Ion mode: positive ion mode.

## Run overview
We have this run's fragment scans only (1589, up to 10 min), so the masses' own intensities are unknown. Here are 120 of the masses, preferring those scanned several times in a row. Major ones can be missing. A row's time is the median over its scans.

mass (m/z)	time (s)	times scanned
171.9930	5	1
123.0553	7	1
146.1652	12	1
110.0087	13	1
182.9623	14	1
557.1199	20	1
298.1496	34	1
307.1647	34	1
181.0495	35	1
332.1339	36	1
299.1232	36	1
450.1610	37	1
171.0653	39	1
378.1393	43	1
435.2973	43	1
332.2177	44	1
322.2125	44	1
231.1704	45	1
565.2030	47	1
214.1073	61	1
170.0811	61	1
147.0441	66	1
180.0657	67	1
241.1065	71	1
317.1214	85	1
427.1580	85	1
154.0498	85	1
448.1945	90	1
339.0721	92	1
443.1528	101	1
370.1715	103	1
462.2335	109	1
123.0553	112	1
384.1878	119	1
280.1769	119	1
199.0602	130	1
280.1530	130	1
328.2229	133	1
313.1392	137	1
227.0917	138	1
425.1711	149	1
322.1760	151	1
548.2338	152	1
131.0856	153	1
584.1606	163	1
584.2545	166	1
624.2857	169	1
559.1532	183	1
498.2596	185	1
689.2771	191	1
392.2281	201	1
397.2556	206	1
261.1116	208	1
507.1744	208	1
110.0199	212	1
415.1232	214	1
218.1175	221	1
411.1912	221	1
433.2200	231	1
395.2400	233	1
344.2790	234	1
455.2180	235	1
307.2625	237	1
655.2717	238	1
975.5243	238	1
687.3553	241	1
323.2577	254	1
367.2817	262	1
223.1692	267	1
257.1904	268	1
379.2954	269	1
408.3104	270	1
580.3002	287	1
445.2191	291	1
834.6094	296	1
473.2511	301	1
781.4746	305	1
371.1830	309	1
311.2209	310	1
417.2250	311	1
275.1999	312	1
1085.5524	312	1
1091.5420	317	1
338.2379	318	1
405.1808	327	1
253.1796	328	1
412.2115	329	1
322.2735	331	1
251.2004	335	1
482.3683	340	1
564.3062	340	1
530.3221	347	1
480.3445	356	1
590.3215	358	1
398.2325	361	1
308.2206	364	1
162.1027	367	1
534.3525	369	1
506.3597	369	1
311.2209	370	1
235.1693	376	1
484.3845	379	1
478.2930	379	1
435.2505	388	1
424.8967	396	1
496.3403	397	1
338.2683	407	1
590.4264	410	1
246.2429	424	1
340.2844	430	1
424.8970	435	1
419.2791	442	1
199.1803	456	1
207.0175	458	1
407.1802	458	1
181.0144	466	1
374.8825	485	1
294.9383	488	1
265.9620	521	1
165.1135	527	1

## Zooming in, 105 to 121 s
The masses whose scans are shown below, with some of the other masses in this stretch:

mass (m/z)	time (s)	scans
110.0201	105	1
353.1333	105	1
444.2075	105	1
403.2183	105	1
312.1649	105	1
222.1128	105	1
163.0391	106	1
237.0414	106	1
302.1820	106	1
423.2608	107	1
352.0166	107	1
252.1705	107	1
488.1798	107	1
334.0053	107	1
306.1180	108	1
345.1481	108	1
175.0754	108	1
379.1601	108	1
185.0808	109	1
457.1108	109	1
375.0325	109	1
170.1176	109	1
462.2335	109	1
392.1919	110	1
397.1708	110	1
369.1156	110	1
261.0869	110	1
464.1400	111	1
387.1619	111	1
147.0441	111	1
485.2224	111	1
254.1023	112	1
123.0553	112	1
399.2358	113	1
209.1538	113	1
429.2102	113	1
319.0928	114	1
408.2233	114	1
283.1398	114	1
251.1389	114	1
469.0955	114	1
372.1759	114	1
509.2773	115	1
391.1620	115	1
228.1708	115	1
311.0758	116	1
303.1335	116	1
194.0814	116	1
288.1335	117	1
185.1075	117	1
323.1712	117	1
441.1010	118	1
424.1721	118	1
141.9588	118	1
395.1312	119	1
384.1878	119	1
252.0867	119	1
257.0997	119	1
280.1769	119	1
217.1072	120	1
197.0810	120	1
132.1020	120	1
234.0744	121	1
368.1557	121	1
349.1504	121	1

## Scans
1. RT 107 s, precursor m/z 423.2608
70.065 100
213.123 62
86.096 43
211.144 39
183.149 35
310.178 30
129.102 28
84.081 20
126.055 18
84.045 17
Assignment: Ion C21H35N4O5+, likely [M+H]+ of C21H34N4O5; structure open. Class: Polypeptides.
Fragment ions: 213.123 C10H17N2O3+; 211.144 C11H19N2O2+; 183.149 C10H19N2O+; 129.102 C6H13N2O+; 126.055 C6H8NO2+; 86.096 C5H12N+; 84.081 C5H10N+; 84.045 C4H6NO+; 70.065 C4H8N+
Chance of each structure for C21H34N4O5 [M+H]+: CC(C)CC(N)C(=O)N1CCCC1C(=O)N1CCCC1C(=O)N1CCCC1C(=O)O (in silico) (0.12); CCC(C)C(N)C(=O)N1CCCC1C(=O)N1CCCC1C(=O)N1CCCC1C(=O)O (in silico) (0.09); something else (0.79)

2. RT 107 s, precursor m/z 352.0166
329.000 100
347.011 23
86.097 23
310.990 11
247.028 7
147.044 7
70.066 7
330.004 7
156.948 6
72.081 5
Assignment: Fragments with one fitting formula: 86.097 C5H12N+, 72.081 C4H10N+, 70.066 C4H8N+. Possible markers: 86.097 (leucine or isoleucine immonium).

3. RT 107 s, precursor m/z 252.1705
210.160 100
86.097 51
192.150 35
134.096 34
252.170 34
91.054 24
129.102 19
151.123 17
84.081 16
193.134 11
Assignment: Ion formula probably C13H22N3O2+.
Fragment ions: 252.170 C13H22N3O2+ (precursor); 210.160 C11H20N3O+; 193.134 C11H17N2O+; 192.150 C11H18N3+; 151.123 C9H15N2+; 134.096 C9H12N+; 129.102 C6H13N2O+; 91.054 C7H7+; 86.097 C5H12N+; 84.081 C5H10N+

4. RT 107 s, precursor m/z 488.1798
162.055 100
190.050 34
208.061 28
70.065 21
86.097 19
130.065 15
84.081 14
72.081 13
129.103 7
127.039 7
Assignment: Fragments with one fitting formula: 130.065 C9H8N+, 129.103 C6H13N2O+, 127.039 C6H7O3+, 86.097 C5H12N+, 84.081 C5H10N+, 72.081 C4H10N+, 70.065 C4H8N+. Possible markers: 86.097 (leucine or isoleucine immonium), 70.065 (proline immonium).

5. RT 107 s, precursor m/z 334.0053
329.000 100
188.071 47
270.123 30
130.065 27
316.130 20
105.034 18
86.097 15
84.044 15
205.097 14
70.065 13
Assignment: Fragments with one fitting formula: 130.065 C9H8N+, 86.097 C5H12N+, 84.044 C4H6NO+, 70.065 C4H8N+. Possible markers: 130.065 (indole methylene), 86.097 (leucine or isoleucine immonium).

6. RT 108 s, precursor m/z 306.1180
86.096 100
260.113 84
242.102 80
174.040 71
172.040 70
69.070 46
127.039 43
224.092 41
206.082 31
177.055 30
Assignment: The ion is C12H20NO8+. Class: Carboxylic acids and derivatives.
Fragment ions: 260.113 C11H18NO6+; 242.102 C11H16NO5+; 224.092 C11H14NO4+; 206.082 C11H12NO3+; 177.055 C10H9O3+; 174.040 C6H8NO5+; 172.040 C10H6NO2+; 127.039 C6H7O3+; 86.096 C5H12N+; 69.070 C5H9+

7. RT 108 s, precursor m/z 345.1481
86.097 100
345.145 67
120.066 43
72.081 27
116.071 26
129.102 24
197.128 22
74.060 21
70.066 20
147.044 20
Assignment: Ranked ion formulas (unconfirmed): C15H25N2O5S+ 0.30. Fragments with one fitting formula: 120.066 C4H10NO3+, 116.071 C5H10NO2+, 86.097 C5H12N+, 74.060 C3H8NO+, 72.081 C4H10N+, 70.066 C4H8N+. Possible markers: 86.097 (leucine or isoleucine immonium), 70.066 (proline immonium).

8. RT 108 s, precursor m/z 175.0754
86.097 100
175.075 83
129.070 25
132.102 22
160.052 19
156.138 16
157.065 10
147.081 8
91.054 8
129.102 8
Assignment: Losses from the precursor: H2O to 157.065, CH2O2 to 129.070. Fragments with one fitting formula: 129.070 C10H9+, 91.054 C7H7+, 86.097 C5H12N+. Possible markers: 86.097 (leucine or isoleucine immonium).

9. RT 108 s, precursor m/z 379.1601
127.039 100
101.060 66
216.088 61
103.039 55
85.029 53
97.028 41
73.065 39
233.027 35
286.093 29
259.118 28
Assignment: The ion is C16H27O10+.
Fragment ions: 259.118 C12H19O6+; 127.039 C6H7O3+; 103.039 C4H7O3+; 101.060 C5H9O2+; 97.028 C5H5O2+; 85.029 C4H5O2+; 73.065 C4H9O+

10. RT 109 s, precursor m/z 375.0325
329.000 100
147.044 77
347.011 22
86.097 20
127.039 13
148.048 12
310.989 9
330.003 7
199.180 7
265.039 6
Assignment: Fragments with one fitting formula: 86.097 C5H12N+. Possible markers: 86.097 (leucine or isoleucine immonium).

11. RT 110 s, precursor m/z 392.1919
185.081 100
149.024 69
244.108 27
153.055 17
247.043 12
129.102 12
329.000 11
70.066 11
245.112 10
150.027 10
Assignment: Ion C17H30NO9+, likely [M+NH4]+ of C17H26O9; structure open.
Fragment ions: 185.081 C9H13O4+; 153.055 C8H9O3+; 149.024 C8H5O3+

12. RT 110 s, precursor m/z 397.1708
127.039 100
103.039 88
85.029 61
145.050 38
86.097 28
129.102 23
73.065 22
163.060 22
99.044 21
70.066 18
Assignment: Ranked ion formulas (unconfirmed): C17H25N4O7+ 0.12. Losses from the precursor: C12H20O10 to 73.065. Fragments with one fitting formula: 103.039 C4H7O3+, 99.044 C5H7O2+, 86.097 C5H12N+, 85.029 C4H5O2+, 73.065 C4H9O+, 70.066 C4H8N+. Possible markers: 86.097 (leucine or isoleucine immonium), 70.066 (proline immonium).

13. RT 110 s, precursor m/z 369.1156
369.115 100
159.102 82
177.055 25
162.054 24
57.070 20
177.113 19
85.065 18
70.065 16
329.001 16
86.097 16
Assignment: Fragments with one fitting formula: 159.102 C8H15O3+, 86.097 C5H12N+, 85.065 C5H9O+, 70.065 C4H8N+, 57.070 C4H9+. Possible markers: 86.097 (leucine or isoleucine immonium), 70.065 (proline immonium).

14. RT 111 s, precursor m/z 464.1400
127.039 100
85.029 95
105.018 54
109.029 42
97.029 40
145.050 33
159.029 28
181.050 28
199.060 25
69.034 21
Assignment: The ion is C18H26NO13+. Class: Tannins.
Fragment ions: 199.060 C9H11O5+; 181.050 C9H9O4+; 159.029 C6H7O5+; 145.050 C6H9O4+; 127.039 C6H7O3+; 109.029 C6H5O2+; 105.018 C3H5O4+; 97.029 C5H5O2+; 85.029 C4H5O2+; 69.034 C4H5O+

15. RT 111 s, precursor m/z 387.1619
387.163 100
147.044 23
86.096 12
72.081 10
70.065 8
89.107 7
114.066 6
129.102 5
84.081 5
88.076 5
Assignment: Ranked ion formulas (unconfirmed): C14H23N6O7+ 0.17. Fragments with one fitting formula: 129.102 C6H13N2O+, 89.107 C4H13N2+, 88.076 C4H10NO+, 86.096 C5H12N+, 84.081 C5H10N+, 72.081 C4H10N+, 70.065 C4H8N+. Possible markers: 86.096 (leucine or isoleucine immonium), 84.081 (lysine or pipecolate immonium), 70.065 (proline immonium).

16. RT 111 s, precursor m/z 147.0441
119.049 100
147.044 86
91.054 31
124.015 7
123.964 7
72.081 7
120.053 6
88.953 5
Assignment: The ion is C9H7O2+.
Fragment ions: 147.044 C9H7O2+ (precursor); 119.049 C8H7O+; 91.054 C7H7+

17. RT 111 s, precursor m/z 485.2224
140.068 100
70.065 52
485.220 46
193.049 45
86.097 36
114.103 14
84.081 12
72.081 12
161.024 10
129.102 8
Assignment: Ion formula probably C19H34N4NaO9+. Another ion of the same compound would help confirm this.
Fragment ions: 485.220 C19H34N4NaO9+ (precursor); 161.024 C9H5O3+; 140.068 C5H11NNaO2+; 129.102 C6H13N2O+; 114.103 C5H12N3+; 86.097 C5H12N+; 84.081 C5H10N+; 72.081 C4H10N+; 70.065 C4H8N+

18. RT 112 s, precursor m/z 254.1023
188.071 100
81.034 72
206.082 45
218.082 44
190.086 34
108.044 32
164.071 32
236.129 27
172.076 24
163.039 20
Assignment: The ion is C12H16NO5+.
Fragment ions: 218.082 C12H12NO3+; 206.082 C11H12NO3+; 190.086 C11H12NO2+; 188.071 C11H10NO2+; 172.076 C11H10NO+; 164.071 C9H10NO2+; 163.039 C9H7O3+; 108.044 C6H6NO+; 81.034 C5H5O+
Chance of each structure for C12H15NO5 [M+H]+: O=Cc1ccc2n1CC1(CC(O)C(CO)O1)OC2 (0.27); O=Cc1ccc2n1CC1(CC(O)C(O)CO1)OC2 (0.15); O=Cc1ccc2n1CC1(CC2)OC(O)C(CO)O1 (0.05); something else (0.53)

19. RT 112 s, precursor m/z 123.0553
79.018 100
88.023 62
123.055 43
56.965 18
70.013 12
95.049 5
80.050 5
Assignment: Ion C6H7N2O+, likely [M+H]+ of C6H6N2O; structure open. Class: Pyridines and derivatives.
Fragment ions: 123.055 C6H7N2O+ (precursor); 80.050 C5H6N+; 79.018 C5H3O+
Chance of each structure for C6H6N2O [M+H]+: Nicotinamide, NC(=O)c1cccnc1 (0.42); something else (0.58)

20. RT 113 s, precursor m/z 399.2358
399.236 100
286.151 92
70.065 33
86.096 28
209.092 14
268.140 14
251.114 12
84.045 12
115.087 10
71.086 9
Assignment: Probably not a sample metabolite as such: magnesium adduct ion, MgC18H35N2O6+.

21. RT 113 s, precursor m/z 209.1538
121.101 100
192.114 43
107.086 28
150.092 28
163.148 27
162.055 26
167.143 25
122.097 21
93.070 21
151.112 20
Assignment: The ion is C13H21O2+.
Fragment ions: 167.143 C11H19O+; 163.148 C12H19+; 151.112 C10H15O+; 121.101 C9H13+; 107.086 C8H11+; 93.070 C7H9+

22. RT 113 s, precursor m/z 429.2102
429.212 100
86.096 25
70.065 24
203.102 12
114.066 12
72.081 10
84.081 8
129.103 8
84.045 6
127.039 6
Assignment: Fragments with one fitting formula: 129.103 C6H13N2O+, 127.039 C6H7O3+, 114.066 C4H8N3O+, 86.096 C5H12N+, 84.081 C5H10N+, 84.045 C4H6NO+, 72.081 C4H10N+, 70.065 C4H8N+. Possible markers: 86.096 (leucine or isoleucine immonium), 84.081 (lysine or pipecolate immonium), 84.045 (glutamate or glutamine fragment).

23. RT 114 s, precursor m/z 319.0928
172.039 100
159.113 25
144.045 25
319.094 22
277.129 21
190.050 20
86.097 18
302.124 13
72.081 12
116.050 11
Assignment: Ion C15H15N2O6+, likely [M+H]+ of C15H14N2O6; structure open. Class: Carboxylic acids and derivatives.
Fragment ions: 319.094 C15H15N2O6+ (precursor); 190.050 C10H8NO3+; 172.039 C10H6NO2+; 144.045 C9H6NO+; 116.050 C8H6N+
Chance of each structure for C15H14N2O6 [M+H]+: N#CC(=Cc1ccc(O)cc1)C(=O)NC(CCC(=O)O)C(=O)O (in silico) (0.22); something else (0.78)

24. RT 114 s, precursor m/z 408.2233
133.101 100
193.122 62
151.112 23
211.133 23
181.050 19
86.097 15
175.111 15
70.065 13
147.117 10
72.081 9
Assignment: Ion C18H34NO9+, likely [M+NH4]+ of C18H30O9; structure open.
Fragment ions: 211.133 C12H19O3+; 193.122 C12H17O2+; 181.050 C9H9O4+; 175.111 C12H15O+; 151.112 C10H15O+; 147.117 C11H15+; 133.101 C10H13+

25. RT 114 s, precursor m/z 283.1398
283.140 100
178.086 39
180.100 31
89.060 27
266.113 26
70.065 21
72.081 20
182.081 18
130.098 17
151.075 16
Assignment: Ion C12H19N4O4+; neutral C12H18N4O4, RDBE 6; structure open.
Fragment ions: 283.140 C12H19N4O4+ (precursor); 266.113 C12H16N3O4+; 182.081 C9H12NO3+; 180.100 C8H12N4O+•; 178.086 C10H12NO2+; 151.075 C9H11O2+; 130.098 C5H12N3O+; 89.060 C4H9O2+; 72.081 C4H10N+; 70.065 C4H8N+

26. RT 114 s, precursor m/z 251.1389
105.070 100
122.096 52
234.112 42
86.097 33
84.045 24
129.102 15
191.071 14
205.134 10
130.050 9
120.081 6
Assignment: Ion C13H19N2O3+, likely [M+H]+ of C13H18N2O3; structure open. Class: Carboxylic acids and derivatives.
Fragment ions: 234.112 C13H16NO3+; 205.134 C12H17N2O+; 191.071 C11H11O3+; 130.050 C5H8NO3+; 129.102 C6H13N2O+; 122.096 C8H12N+; 120.081 C8H10N+; 105.070 C8H9+; 86.097 C5H12N+; 84.045 C4H6NO+
Chance of each structure for C13H18N2O3 [M+H]+: 2-amino-5-oxo-5-(2-phenylethylamino)pentanoic acid, NC(CCC(=O)NCCc1ccccc1)C(=O)O (in silico) (0.23); something else (0.77)

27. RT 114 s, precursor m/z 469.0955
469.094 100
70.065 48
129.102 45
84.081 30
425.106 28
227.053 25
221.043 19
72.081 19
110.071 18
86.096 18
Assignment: Losses from the precursor: CO2 to 425.106. Fragments with one fitting formula: 129.102 C6H13N2O+, 86.096 C5H12N+, 84.081 C5H10N+, 72.081 C4H10N+, 70.065 C4H8N+. Possible markers: 86.096 (leucine or isoleucine immonium), 84.081 (lysine or pipecolate immonium), 70.065 (proline immonium).

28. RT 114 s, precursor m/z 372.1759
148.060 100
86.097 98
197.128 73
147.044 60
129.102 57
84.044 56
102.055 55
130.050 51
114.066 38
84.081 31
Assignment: Ion C16H26N3O7+, likely [M+H]+ of C16H25N3O7; structure open. Class: Polypeptides.
Fragment ions: 197.128 C10H17N2O2+; 148.060 C5H10NO4+; 147.044 C9H7O2+; 130.050 C5H8NO3+; 129.102 C6H13N2O+; 114.066 C4H8N3O+; 102.055 C4H8NO2+; 86.097 C5H12N+; 84.081 C5H10N+; 84.044 C4H6NO+
Chance of each structure: CC(C)CC(NC(=O)C1CCC(=O)N1)C(=O)NC(CCC(=O)O)C(=O)O as [M+H]+ (in silico) (0.15); Glu-Leu-Glu, CC(C)CC(NC(=O)C(N)CCC(=O)O)C(=O)NC(CCC(=O)O)C(=O)O as [M+H-H2O]+ (0.10); something else (0.75)

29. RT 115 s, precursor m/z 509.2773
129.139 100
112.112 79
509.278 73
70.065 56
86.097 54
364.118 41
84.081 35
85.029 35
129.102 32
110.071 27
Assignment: Fragments with one fitting formula: 129.139 C7H17N2+, 112.112 C7H14N+, 86.097 C5H12N+, 85.029 C4H5O2+, 84.081 C5H10N+, 70.065 C4H8N+. Possible markers: 86.097 (leucine or isoleucine immonium), 84.081 (lysine or pipecolate immonium), 70.065 (proline immonium).

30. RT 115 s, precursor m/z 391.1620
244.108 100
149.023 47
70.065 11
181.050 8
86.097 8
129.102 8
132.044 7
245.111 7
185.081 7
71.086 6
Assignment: Fragments with one fitting formula: 86.097 C5H12N+, 71.086 C5H11+, 70.065 C4H8N+.

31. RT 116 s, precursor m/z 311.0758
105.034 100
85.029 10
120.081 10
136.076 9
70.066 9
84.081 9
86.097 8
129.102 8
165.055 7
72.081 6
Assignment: Fragments with one fitting formula: 136.076 C8H10NO+, 120.081 C8H10N+, 86.097 C5H12N+, 85.029 C4H5O2+, 84.081 C5H10N+, 72.081 C4H10N+, 70.066 C4H8N+.

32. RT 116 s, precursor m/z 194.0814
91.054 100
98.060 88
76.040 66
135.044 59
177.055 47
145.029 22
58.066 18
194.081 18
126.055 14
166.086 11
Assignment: Ion C10H12NO3+, likely [M+H]+ of C10H11NO3; structure open.
Fragment ions: 194.081 C10H12NO3+ (precursor); 177.055 C10H9O3+; 166.086 C9H12NO2+; 145.029 C9H5O2+; 135.044 C8H7O2+; 126.055 C6H8NO2+; 98.060 C5H8NO+; 91.054 C7H7+; 76.040 C2H6NO2+; 58.066 C3H8N+
Chance of each structure for C10H11NO3 [M+H]+: Phenylacetylglycine, O=C(O)CNC(=O)Cc1ccccc1 (0.47); something else (0.53)

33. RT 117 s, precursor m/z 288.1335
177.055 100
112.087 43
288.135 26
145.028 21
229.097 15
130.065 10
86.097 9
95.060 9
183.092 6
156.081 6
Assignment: The ion is C15H18N3O3+.
Fragment ions: 288.135 C15H18N3O3+ (precursor); 229.097 C13H13N2O2+; 183.092 C12H11N2+; 177.055 C10H9O3+; 156.081 C11H10N+; 145.028 C9H5O2+; 130.065 C9H8N+; 112.087 C5H10N3+; 95.060 C5H7N2+; 86.097 C5H12N+

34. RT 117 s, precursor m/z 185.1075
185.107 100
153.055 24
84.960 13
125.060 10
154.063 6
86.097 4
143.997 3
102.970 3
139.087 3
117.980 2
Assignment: No annotation.

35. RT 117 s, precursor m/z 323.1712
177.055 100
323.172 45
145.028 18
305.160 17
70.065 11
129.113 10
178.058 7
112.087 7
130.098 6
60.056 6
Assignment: Ion C15H23N4O4+, likely [M+H]+ of C15H22N4O4; structure open. Class: Cinnamic acids and derivatives.
Fragment ions: 323.172 C15H23N4O4+ (precursor); 305.160 C15H21N4O3+; 177.055 C10H9O3+; 145.028 C9H5O2+; 130.098 C5H12N3O+; 129.113 C5H13N4+; 112.087 C5H10N3+; 70.065 C4H8N+
Chance of each structure for C15H22N4O4 [M+H]+: COc1cc(C=CC(=O)NCCC(O)CNC(=N)N)ccc1O (in silico) (0.11); COc1cc(C=CC(=O)NCC(O)CCNC(=N)N)ccc1O (in silico) (0.03); something else (0.86)

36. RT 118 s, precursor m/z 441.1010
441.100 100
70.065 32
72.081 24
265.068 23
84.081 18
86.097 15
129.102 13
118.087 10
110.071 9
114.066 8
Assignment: Ranked ion formulas (unconfirmed): C13H22N4O11P+ 0.41. Losses from the precursor: C6H8O6 to 265.068. Fragments with one fitting formula: 129.102 C6H13N2O+, 118.087 C5H12NO2+, 86.097 C5H12N+, 84.081 C5H10N+, 72.081 C4H10N+, 70.065 C4H8N+. Possible markers: 86.097 (leucine or isoleucine immonium), 84.081 (lysine or pipecolate immonium), 70.065 (proline immonium).

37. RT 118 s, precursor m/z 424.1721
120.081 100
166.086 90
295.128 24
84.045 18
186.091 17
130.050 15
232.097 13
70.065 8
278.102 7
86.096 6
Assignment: Ion C19H26N3O8+, likely [M+H]+ of C19H25N3O8; structure open. Class: Carboxylic acids and derivatives.
Fragment ions: 295.128 C14H19N2O5+; 278.102 C14H16NO5+; 232.097 C13H14NO3+; 186.091 C12H12NO+; 166.086 C9H12NO2+; 130.050 C5H8NO3+; 120.081 C8H10N+; 86.096 C5H12N+; 84.045 C4H6NO+; 70.065 C4H8N+
Chance of each structure for C19H25N3O8 [M+H]+: NC(CCC(=O)NC(CCC(=O)NC(Cc1ccccc1)C(=O)O)C(=O)O)C(=O)O (in silico) (0.17); NC(CCC(=O)NC(CCC(=O)O)C(=O)NC(Cc1ccccc1)C(=O)O)C(=O)O (in silico) (0.03); something else (0.80)

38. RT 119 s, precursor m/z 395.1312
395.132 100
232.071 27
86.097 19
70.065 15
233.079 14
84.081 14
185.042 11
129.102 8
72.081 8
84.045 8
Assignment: Losses from the precursor: C6H10O5 to 233.079. Fragments with one fitting formula: 86.097 C5H12N+, 84.081 C5H10N+, 84.045 C4H6NO+, 72.081 C4H10N+, 70.065 C4H8N+. Possible markers: 86.097 (leucine or isoleucine immonium), 84.081 (lysine or pipecolate immonium), 84.045 (glutamate or glutamine fragment).

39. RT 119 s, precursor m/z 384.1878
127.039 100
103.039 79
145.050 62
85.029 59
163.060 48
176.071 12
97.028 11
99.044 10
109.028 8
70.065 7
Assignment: Ion C15H30NO10+, likely [M+NH4]+ of C15H26O10; structure open. Class: Saccharolipids.
Fragment ions: 176.071 C10H10NO2+; 163.060 C6H11O5+; 145.050 C6H9O4+; 127.039 C6H7O3+; 109.028 C6H5O2+; 103.039 C4H7O3+; 99.044 C5H7O2+; 97.028 C5H5O2+; 85.029 C4H5O2+
Chance of each structure for C15H26O10 [M+NH4]+: CC(C)OC1OC(COC(=O)CC(C)(O)CC(=O)O)C(O)C(O)C1O (0.22); CC(C)OC1OC(CO)C(OC(=O)CC(C)(O)CC(=O)O)C(O)C1O (0.13); something else (0.65)

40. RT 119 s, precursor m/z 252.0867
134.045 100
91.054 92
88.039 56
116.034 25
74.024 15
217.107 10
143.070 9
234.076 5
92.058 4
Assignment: [M+H]+ of Phenylacetylaspartic acid (C12H13NO5); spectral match. O=C(O)CC(NC(=O)Cc1ccccc1)C(=O)O Stereochemistry is not determined. Compound class: Organic acids and derivatives > Carboxylic acids and derivatives.
Fragment ions: 234.076 C12H12NO4+; 134.045 C4H8NO4+ (piece *NC(CC(=O)O)C(=O)O); 116.034 C4H6NO3+; 91.054 C7H7+ benzyl/tropylium; 88.039 C3H6NO2+; 74.024 C2H4NO2+

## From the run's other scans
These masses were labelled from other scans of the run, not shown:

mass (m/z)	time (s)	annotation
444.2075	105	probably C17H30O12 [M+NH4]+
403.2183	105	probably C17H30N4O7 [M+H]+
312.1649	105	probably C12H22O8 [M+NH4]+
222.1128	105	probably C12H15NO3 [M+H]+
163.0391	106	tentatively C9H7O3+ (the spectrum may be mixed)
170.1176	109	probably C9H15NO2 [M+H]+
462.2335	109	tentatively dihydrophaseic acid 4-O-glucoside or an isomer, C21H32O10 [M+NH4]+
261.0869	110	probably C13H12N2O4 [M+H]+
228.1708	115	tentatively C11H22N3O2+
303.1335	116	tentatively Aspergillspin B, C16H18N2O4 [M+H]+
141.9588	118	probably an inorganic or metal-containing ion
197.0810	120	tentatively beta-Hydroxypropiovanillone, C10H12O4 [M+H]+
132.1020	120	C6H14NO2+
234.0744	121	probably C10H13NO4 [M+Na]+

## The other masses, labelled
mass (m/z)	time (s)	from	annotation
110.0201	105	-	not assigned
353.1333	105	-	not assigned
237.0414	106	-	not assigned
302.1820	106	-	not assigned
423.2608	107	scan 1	probably C21H34N4O5 [M+H]+
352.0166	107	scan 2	not assigned
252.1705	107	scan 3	tentatively C13H22N3O2+
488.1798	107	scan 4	not assigned
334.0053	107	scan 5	not assigned
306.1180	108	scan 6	C12H20NO8+
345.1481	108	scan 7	not assigned
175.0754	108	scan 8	not assigned
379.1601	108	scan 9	C16H27O10+
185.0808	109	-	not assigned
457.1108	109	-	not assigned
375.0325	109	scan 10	not assigned
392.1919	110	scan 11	probably C17H26O9 [M+NH4]+
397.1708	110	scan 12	not assigned
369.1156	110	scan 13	not assigned
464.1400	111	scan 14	C18H26NO13+
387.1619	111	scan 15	not assigned
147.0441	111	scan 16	C9H7O2+
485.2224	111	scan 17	tentatively C19H34N4NaO9+
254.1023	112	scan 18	C12H16NO5+
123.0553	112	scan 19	probably C6H6N2O [M+H]+
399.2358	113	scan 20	probably a magnesium adduct ion
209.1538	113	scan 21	C13H21O2+
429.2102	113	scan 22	not assigned
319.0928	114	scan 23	probably C15H14N2O6 [M+H]+
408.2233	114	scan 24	probably C18H30O9 [M+NH4]+
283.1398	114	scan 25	C12H19N4O4+
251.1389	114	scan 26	probably C13H18N2O3 [M+H]+
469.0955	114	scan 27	not assigned
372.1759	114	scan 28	probably C16H25N3O7 [M+H]+
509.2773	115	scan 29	not assigned
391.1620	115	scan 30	not assigned
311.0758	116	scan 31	not assigned
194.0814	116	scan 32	probably C10H11NO3 [M+H]+
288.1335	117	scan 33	C15H18N3O3+
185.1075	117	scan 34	not assigned
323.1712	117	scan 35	probably C15H22N4O4 [M+H]+
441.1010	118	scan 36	not assigned
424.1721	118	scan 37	probably C19H25N3O8 [M+H]+
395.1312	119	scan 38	not assigned
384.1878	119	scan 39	probably C15H26O10 [M+NH4]+
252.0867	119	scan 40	putatively Phenylacetylaspartic acid, C12H13NO5 [M+H]+
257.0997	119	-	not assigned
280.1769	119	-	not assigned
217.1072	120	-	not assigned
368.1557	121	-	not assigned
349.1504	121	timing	probably [M+H-H2O]+ of the molecule that gives 384.1878 (C15H26O10)

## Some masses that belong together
- At 119 s, 2 masses probably come from one molecule, C15H26O10: 384.1878 [M+NH4]+ and 349.1504 [M+H-H2O]+.